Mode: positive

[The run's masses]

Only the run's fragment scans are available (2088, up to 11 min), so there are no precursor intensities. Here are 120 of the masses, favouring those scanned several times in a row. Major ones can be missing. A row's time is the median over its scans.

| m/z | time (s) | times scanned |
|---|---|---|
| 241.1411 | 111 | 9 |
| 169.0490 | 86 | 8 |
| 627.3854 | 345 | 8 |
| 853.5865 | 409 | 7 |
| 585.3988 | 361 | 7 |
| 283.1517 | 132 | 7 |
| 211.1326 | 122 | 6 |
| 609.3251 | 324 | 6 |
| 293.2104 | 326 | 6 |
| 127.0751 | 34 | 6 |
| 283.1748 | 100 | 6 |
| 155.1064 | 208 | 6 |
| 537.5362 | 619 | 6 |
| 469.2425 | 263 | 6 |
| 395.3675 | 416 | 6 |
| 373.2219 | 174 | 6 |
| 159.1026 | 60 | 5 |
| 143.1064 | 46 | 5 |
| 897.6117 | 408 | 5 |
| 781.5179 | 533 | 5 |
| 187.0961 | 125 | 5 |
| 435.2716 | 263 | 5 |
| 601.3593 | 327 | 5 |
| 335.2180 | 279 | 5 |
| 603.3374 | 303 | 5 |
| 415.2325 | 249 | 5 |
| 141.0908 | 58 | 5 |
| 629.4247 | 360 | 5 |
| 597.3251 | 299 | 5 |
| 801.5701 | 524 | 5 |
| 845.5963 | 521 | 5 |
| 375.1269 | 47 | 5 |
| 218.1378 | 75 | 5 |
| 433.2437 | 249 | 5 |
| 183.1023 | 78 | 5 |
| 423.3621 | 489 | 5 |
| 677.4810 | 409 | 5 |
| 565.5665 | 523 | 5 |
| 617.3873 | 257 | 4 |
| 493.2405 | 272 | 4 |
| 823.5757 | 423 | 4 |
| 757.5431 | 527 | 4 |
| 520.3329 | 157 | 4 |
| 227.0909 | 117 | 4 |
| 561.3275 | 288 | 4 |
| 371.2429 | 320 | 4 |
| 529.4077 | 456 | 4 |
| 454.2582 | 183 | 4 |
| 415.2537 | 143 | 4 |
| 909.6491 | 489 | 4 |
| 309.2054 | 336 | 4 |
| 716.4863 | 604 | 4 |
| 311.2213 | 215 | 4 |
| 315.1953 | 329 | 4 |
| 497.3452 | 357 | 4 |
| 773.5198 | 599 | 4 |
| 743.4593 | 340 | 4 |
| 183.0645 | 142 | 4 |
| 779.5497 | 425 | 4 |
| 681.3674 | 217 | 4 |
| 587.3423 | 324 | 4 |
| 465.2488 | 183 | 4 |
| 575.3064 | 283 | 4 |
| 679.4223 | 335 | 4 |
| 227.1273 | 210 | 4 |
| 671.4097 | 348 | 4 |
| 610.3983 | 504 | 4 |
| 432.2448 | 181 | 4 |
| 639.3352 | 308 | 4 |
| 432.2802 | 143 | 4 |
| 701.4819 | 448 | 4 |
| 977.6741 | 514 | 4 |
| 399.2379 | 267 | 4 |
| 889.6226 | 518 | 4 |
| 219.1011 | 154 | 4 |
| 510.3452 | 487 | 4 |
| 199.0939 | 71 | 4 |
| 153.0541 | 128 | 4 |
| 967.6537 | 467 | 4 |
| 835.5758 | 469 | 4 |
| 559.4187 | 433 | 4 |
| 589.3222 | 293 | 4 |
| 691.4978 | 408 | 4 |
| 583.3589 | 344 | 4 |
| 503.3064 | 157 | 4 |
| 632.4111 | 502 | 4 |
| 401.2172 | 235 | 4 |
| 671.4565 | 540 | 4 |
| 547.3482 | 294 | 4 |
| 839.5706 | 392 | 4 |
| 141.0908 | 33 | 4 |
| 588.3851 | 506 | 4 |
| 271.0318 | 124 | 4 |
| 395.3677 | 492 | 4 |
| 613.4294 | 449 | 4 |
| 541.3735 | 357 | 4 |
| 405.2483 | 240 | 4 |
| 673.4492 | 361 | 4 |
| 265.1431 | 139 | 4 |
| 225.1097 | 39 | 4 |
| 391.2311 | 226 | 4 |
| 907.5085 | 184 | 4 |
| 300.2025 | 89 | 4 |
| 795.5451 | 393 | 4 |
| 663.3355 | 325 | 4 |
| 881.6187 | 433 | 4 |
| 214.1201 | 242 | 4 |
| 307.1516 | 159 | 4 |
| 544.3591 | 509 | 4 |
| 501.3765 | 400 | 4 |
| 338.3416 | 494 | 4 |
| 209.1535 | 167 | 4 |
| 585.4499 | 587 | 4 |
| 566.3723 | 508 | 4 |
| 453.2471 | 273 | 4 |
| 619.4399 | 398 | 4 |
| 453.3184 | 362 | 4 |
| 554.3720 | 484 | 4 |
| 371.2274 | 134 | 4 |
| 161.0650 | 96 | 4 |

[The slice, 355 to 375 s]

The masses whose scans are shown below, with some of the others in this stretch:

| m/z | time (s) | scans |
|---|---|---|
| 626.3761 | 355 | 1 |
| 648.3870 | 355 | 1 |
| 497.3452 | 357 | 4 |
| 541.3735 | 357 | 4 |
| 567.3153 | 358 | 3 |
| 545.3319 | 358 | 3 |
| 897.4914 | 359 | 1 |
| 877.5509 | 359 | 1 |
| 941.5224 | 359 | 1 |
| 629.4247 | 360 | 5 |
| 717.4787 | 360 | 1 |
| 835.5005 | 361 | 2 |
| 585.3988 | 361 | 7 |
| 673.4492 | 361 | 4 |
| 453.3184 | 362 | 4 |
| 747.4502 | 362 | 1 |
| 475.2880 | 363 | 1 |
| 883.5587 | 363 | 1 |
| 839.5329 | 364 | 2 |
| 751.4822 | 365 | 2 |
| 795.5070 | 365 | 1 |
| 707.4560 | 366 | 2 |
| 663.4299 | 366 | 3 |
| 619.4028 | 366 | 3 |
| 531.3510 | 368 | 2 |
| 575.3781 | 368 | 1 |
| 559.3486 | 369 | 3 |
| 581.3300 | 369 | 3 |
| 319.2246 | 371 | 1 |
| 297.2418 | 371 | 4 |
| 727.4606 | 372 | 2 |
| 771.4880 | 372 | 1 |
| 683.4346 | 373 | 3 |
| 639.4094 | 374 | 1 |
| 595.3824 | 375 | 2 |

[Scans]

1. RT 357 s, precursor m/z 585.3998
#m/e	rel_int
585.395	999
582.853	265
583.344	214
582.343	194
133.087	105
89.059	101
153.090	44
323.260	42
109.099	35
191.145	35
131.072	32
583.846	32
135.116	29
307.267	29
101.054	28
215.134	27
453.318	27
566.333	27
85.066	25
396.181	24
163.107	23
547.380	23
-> Small ions: 163.107 C6H15N2O3+, 135.116 C10H15+.

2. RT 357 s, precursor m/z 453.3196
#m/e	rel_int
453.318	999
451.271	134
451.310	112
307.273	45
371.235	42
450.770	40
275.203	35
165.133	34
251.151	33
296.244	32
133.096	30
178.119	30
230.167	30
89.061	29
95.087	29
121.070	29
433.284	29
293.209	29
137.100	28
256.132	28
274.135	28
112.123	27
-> Ion formula probably C24H46NaO6+. A better scan would help confirm this.

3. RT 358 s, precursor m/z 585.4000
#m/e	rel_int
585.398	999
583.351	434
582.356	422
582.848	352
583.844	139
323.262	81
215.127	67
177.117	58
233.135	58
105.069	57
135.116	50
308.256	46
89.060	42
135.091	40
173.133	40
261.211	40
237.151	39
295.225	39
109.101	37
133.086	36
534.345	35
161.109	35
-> Small ions: 135.091 C8H11N2+, 133.086 C6H13O3+, 109.101 C8H13+, 89.060 C4H9O2+.

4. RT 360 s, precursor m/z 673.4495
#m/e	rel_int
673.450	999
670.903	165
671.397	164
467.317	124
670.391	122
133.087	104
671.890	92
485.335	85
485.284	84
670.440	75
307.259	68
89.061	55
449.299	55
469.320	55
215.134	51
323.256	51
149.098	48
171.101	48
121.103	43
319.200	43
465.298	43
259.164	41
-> No confident match or formula.

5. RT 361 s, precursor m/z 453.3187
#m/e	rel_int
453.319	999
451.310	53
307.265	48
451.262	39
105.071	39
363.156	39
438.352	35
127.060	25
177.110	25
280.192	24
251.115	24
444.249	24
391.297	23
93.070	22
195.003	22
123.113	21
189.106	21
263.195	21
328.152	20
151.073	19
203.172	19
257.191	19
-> Ion formula probably C24H46NaO6+. A better scan would help confirm this.

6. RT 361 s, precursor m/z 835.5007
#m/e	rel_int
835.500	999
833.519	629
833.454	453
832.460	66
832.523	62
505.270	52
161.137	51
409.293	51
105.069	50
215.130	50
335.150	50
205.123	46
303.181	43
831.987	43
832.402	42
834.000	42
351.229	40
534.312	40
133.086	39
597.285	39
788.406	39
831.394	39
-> Small ions: 133.086 C6H13O3+, 105.069 C8H9+.

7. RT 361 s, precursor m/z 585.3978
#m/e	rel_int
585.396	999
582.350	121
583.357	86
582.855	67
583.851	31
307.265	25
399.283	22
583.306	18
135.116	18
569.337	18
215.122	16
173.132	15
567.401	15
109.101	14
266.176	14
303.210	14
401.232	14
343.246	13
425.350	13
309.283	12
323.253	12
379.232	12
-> Small ions: 173.132 C13H17+, 135.116 C10H15+, 109.101 C8H13+.

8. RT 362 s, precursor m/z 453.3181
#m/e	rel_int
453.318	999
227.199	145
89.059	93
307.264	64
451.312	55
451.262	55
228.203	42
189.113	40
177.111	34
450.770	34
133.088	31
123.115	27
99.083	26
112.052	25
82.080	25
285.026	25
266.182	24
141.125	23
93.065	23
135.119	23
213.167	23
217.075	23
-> Ion formula probably C24H46NaO6+. A better scan would help confirm this.

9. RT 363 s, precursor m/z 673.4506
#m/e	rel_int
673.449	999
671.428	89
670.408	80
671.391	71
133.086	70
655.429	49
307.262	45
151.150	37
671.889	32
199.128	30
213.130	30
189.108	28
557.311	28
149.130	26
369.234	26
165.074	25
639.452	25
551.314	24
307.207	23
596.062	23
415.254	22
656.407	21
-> Small ions: 133.086 C6H13O3+.

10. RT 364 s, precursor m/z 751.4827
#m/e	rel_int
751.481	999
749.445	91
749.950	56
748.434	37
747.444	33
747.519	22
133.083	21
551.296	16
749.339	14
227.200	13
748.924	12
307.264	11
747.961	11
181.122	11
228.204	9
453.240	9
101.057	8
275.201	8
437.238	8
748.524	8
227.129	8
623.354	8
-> Ion formula probably C36H72NaO14+. A better scan would help confirm this.

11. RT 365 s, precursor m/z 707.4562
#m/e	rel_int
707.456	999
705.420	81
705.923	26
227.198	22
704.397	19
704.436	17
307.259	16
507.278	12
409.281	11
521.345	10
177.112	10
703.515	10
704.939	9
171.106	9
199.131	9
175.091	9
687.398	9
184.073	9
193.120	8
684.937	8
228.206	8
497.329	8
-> Ion formula probably C34H68NaO13+. A better scan would help confirm this.

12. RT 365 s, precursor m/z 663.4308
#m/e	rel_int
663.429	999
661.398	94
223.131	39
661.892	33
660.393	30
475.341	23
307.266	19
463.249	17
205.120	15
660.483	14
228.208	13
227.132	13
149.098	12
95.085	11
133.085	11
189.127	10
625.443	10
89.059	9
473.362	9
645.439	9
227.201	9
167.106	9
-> Ion formula probably C32H64NaO12+. Another ion of the same compound would help confirm this.

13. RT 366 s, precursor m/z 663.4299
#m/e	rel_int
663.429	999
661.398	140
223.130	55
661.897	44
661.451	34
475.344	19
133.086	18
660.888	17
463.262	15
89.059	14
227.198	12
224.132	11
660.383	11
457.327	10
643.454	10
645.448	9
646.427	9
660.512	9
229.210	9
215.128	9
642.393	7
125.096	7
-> Ion formula probably C32H64NaO12+. Another ion of the same compound would help confirm this.

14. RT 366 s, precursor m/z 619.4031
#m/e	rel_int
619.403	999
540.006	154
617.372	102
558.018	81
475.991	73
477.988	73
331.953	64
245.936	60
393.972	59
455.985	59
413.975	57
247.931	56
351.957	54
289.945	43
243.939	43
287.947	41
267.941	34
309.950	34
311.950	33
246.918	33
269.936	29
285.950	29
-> Ion formula probably C30H60NaO11+. A better scan would help confirm this.

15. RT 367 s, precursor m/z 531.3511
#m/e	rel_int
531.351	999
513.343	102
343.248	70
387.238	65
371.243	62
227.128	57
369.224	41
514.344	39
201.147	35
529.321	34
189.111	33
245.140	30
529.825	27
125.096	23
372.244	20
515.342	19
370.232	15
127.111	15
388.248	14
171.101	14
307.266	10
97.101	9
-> Ion formula probably C28H51O9+.
Annotated peaks:
  m/z 97.101 C7H13+
  m/z 125.096 C8H13O+
  m/z 127.111 C8H15O+
  m/z 171.101 C9H15O3+
  m/z 189.111 C9H17O4+
  m/z 201.147 C11H21O3+
  m/z 227.128 C12H19O4+
  m/z 343.248 C19H35O5+
  m/z 371.243 C20H35O6+
  m/z 387.238 C20H35O7+
  m/z 513.343 C28H49O8+ (H2O lost)
  m/z 531.351 C28H51O9+ (precursor)

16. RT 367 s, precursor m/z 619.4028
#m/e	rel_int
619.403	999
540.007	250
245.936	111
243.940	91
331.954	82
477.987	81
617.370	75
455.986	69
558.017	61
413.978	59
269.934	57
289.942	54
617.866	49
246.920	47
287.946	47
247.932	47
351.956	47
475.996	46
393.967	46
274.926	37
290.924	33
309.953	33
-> Ion formula probably C30H60NaO11+. A better scan would help confirm this.

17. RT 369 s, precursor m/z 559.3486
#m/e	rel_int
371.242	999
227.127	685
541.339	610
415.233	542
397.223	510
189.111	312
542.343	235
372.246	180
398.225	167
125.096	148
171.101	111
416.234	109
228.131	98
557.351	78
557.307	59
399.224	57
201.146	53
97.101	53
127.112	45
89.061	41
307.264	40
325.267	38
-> Ion formula probably C29H51O10+.
Annotated peaks:
  m/z 97.101 C7H13+
  m/z 125.096 C8H13O+
  m/z 127.112 C8H15O+
  m/z 171.101 C9H15O3+
  m/z 189.111 C9H17O4+
  m/z 227.127 C12H19O4+
  m/z 371.242 C20H35O6+
  m/z 397.223 C21H33O7+
  m/z 415.233 C21H35O8+
  m/z 541.339 C29H49O9+ (H2O lost)

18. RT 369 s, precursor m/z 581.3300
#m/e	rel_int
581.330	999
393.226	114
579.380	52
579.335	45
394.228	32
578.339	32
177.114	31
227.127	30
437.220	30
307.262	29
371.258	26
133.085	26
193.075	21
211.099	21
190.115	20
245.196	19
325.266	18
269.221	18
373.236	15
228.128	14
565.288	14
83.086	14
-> Composition C29H50NaO10+; not identified further. A better scan would help confirm this.

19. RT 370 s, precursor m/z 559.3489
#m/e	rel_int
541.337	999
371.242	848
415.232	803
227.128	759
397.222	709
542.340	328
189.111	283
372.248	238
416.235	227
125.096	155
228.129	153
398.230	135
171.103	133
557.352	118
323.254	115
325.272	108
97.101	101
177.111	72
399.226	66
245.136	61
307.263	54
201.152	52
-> Ion formula probably C29H51O10+.
Annotated peaks:
  m/z 97.101 C7H13+
  m/z 125.096 C8H13O+
  m/z 177.111 C8H17O4+
  m/z 189.111 C9H17O4+
  m/z 227.128 C12H19O4+
  m/z 307.263 C20H35O2+
  m/z 325.272 C20H37O3+
  m/z 371.242 C20H35O6+
  m/z 397.222 C21H33O7+
  m/z 398.230 C21H34O7+•
  m/z 415.232 C21H35O8+
  m/z 541.337 C29H49O9+ (H2O lost)

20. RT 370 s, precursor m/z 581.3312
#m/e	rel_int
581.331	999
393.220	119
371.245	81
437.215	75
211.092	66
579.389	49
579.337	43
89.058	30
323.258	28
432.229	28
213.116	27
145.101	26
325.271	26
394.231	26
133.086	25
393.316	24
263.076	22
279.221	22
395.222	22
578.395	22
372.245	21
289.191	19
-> Ion formula probably C29H50NaO10+. A better scan would help confirm this.

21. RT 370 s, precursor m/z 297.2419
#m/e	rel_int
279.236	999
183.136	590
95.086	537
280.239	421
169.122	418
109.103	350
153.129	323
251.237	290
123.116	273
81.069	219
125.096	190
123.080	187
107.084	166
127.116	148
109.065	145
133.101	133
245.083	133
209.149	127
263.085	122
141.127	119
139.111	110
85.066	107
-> Composition C18H33O3+; not identified further.

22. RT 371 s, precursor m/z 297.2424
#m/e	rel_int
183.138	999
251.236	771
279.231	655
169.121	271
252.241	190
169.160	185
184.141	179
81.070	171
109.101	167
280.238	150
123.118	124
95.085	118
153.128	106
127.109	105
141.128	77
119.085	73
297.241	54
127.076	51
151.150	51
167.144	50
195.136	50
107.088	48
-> Ion C18H33O3+, likely [M+H]+ of C18H32O3; structure open. (p = 0.87).
Annotated peaks:
  m/z 81.070 C6H9+
  m/z 95.085 C7H11+
  m/z 109.101 C8H13+
  m/z 119.085 C9H11+
  m/z 127.076 C7H11O2+
  m/z 141.128 C9H17O+
  m/z 153.128 C10H17O+
  m/z 167.144 C11H19O+
  m/z 169.121 C10H17O2+
  m/z 183.138 C11H19O2+
  m/z 251.236 C17H31O+ (CH2O2 lost)
  m/z 279.231 C18H31O2+ (H2O lost)
  m/z 297.241 C18H33O3+ (precursor)

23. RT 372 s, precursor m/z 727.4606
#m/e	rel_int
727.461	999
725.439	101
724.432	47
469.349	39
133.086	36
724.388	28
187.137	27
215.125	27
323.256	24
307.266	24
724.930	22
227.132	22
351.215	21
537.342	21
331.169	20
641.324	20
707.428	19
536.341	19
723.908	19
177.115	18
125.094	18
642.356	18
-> Ion formula probably C39H67O12+. A better scan would help confirm this.

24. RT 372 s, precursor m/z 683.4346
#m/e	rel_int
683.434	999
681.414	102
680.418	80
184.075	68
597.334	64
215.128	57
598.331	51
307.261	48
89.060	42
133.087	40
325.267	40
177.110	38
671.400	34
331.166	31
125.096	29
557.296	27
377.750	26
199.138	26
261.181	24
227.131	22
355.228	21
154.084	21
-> Small ions: 125.096 C8H13O+, 89.060 C4H9O2+.

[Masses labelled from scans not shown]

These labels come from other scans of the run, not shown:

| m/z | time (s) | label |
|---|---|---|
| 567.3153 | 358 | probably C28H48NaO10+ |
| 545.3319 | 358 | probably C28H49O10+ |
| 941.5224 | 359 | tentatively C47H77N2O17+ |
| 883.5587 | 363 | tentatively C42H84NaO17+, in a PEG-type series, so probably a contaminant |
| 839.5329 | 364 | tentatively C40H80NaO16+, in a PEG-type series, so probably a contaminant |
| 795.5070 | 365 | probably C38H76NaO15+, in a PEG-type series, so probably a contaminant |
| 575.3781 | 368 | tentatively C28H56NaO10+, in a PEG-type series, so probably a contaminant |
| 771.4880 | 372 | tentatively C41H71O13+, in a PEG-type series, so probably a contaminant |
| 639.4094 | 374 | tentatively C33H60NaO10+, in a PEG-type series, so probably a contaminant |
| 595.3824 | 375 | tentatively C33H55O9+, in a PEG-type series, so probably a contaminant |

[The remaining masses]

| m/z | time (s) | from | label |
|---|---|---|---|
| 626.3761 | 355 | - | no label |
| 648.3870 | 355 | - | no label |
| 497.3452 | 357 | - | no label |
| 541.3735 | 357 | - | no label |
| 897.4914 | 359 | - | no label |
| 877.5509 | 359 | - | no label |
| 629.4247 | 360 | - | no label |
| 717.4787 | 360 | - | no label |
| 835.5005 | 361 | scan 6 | no label |
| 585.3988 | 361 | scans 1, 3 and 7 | no label |
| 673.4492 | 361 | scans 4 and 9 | no label |
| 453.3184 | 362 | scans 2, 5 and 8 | tentatively C24H46NaO6+ |
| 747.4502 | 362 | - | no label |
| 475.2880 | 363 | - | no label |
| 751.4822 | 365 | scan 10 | tentatively C36H72NaO14+, in a PEG-type series, so probably a contaminant |
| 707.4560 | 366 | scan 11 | tentatively C34H68NaO13+, in a PEG-type series, so probably a contaminant |
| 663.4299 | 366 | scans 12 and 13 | tentatively C32H64NaO12+, in a PEG-type series, so probably a contaminant |
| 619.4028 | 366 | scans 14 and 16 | tentatively C30H60NaO11+, in a PEG-type series, so probably a contaminant |
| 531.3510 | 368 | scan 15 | tentatively C28H51O9+, in a PEG-type series, so probably a contaminant |
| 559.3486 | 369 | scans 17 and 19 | tentatively C29H51O10+ |
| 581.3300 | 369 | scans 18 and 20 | probably C29H50NaO10+ |
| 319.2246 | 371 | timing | probably [M+Na]+ of the molecule that gives 297.2418 (C18H32O3) |
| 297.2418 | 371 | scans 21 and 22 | probably C18H32O3 [M+H]+ |
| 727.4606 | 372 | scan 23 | tentatively C39H67O12+, in a PEG-type series, so probably a contaminant |
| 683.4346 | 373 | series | likely an ethoxylated polymer, one of a series with steps of C2H4O |

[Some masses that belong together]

- At 371 s, 2 masses probably come from one molecule, C18H32O3: 297.2418 [M+H]+ and 319.2246 [M+Na]+.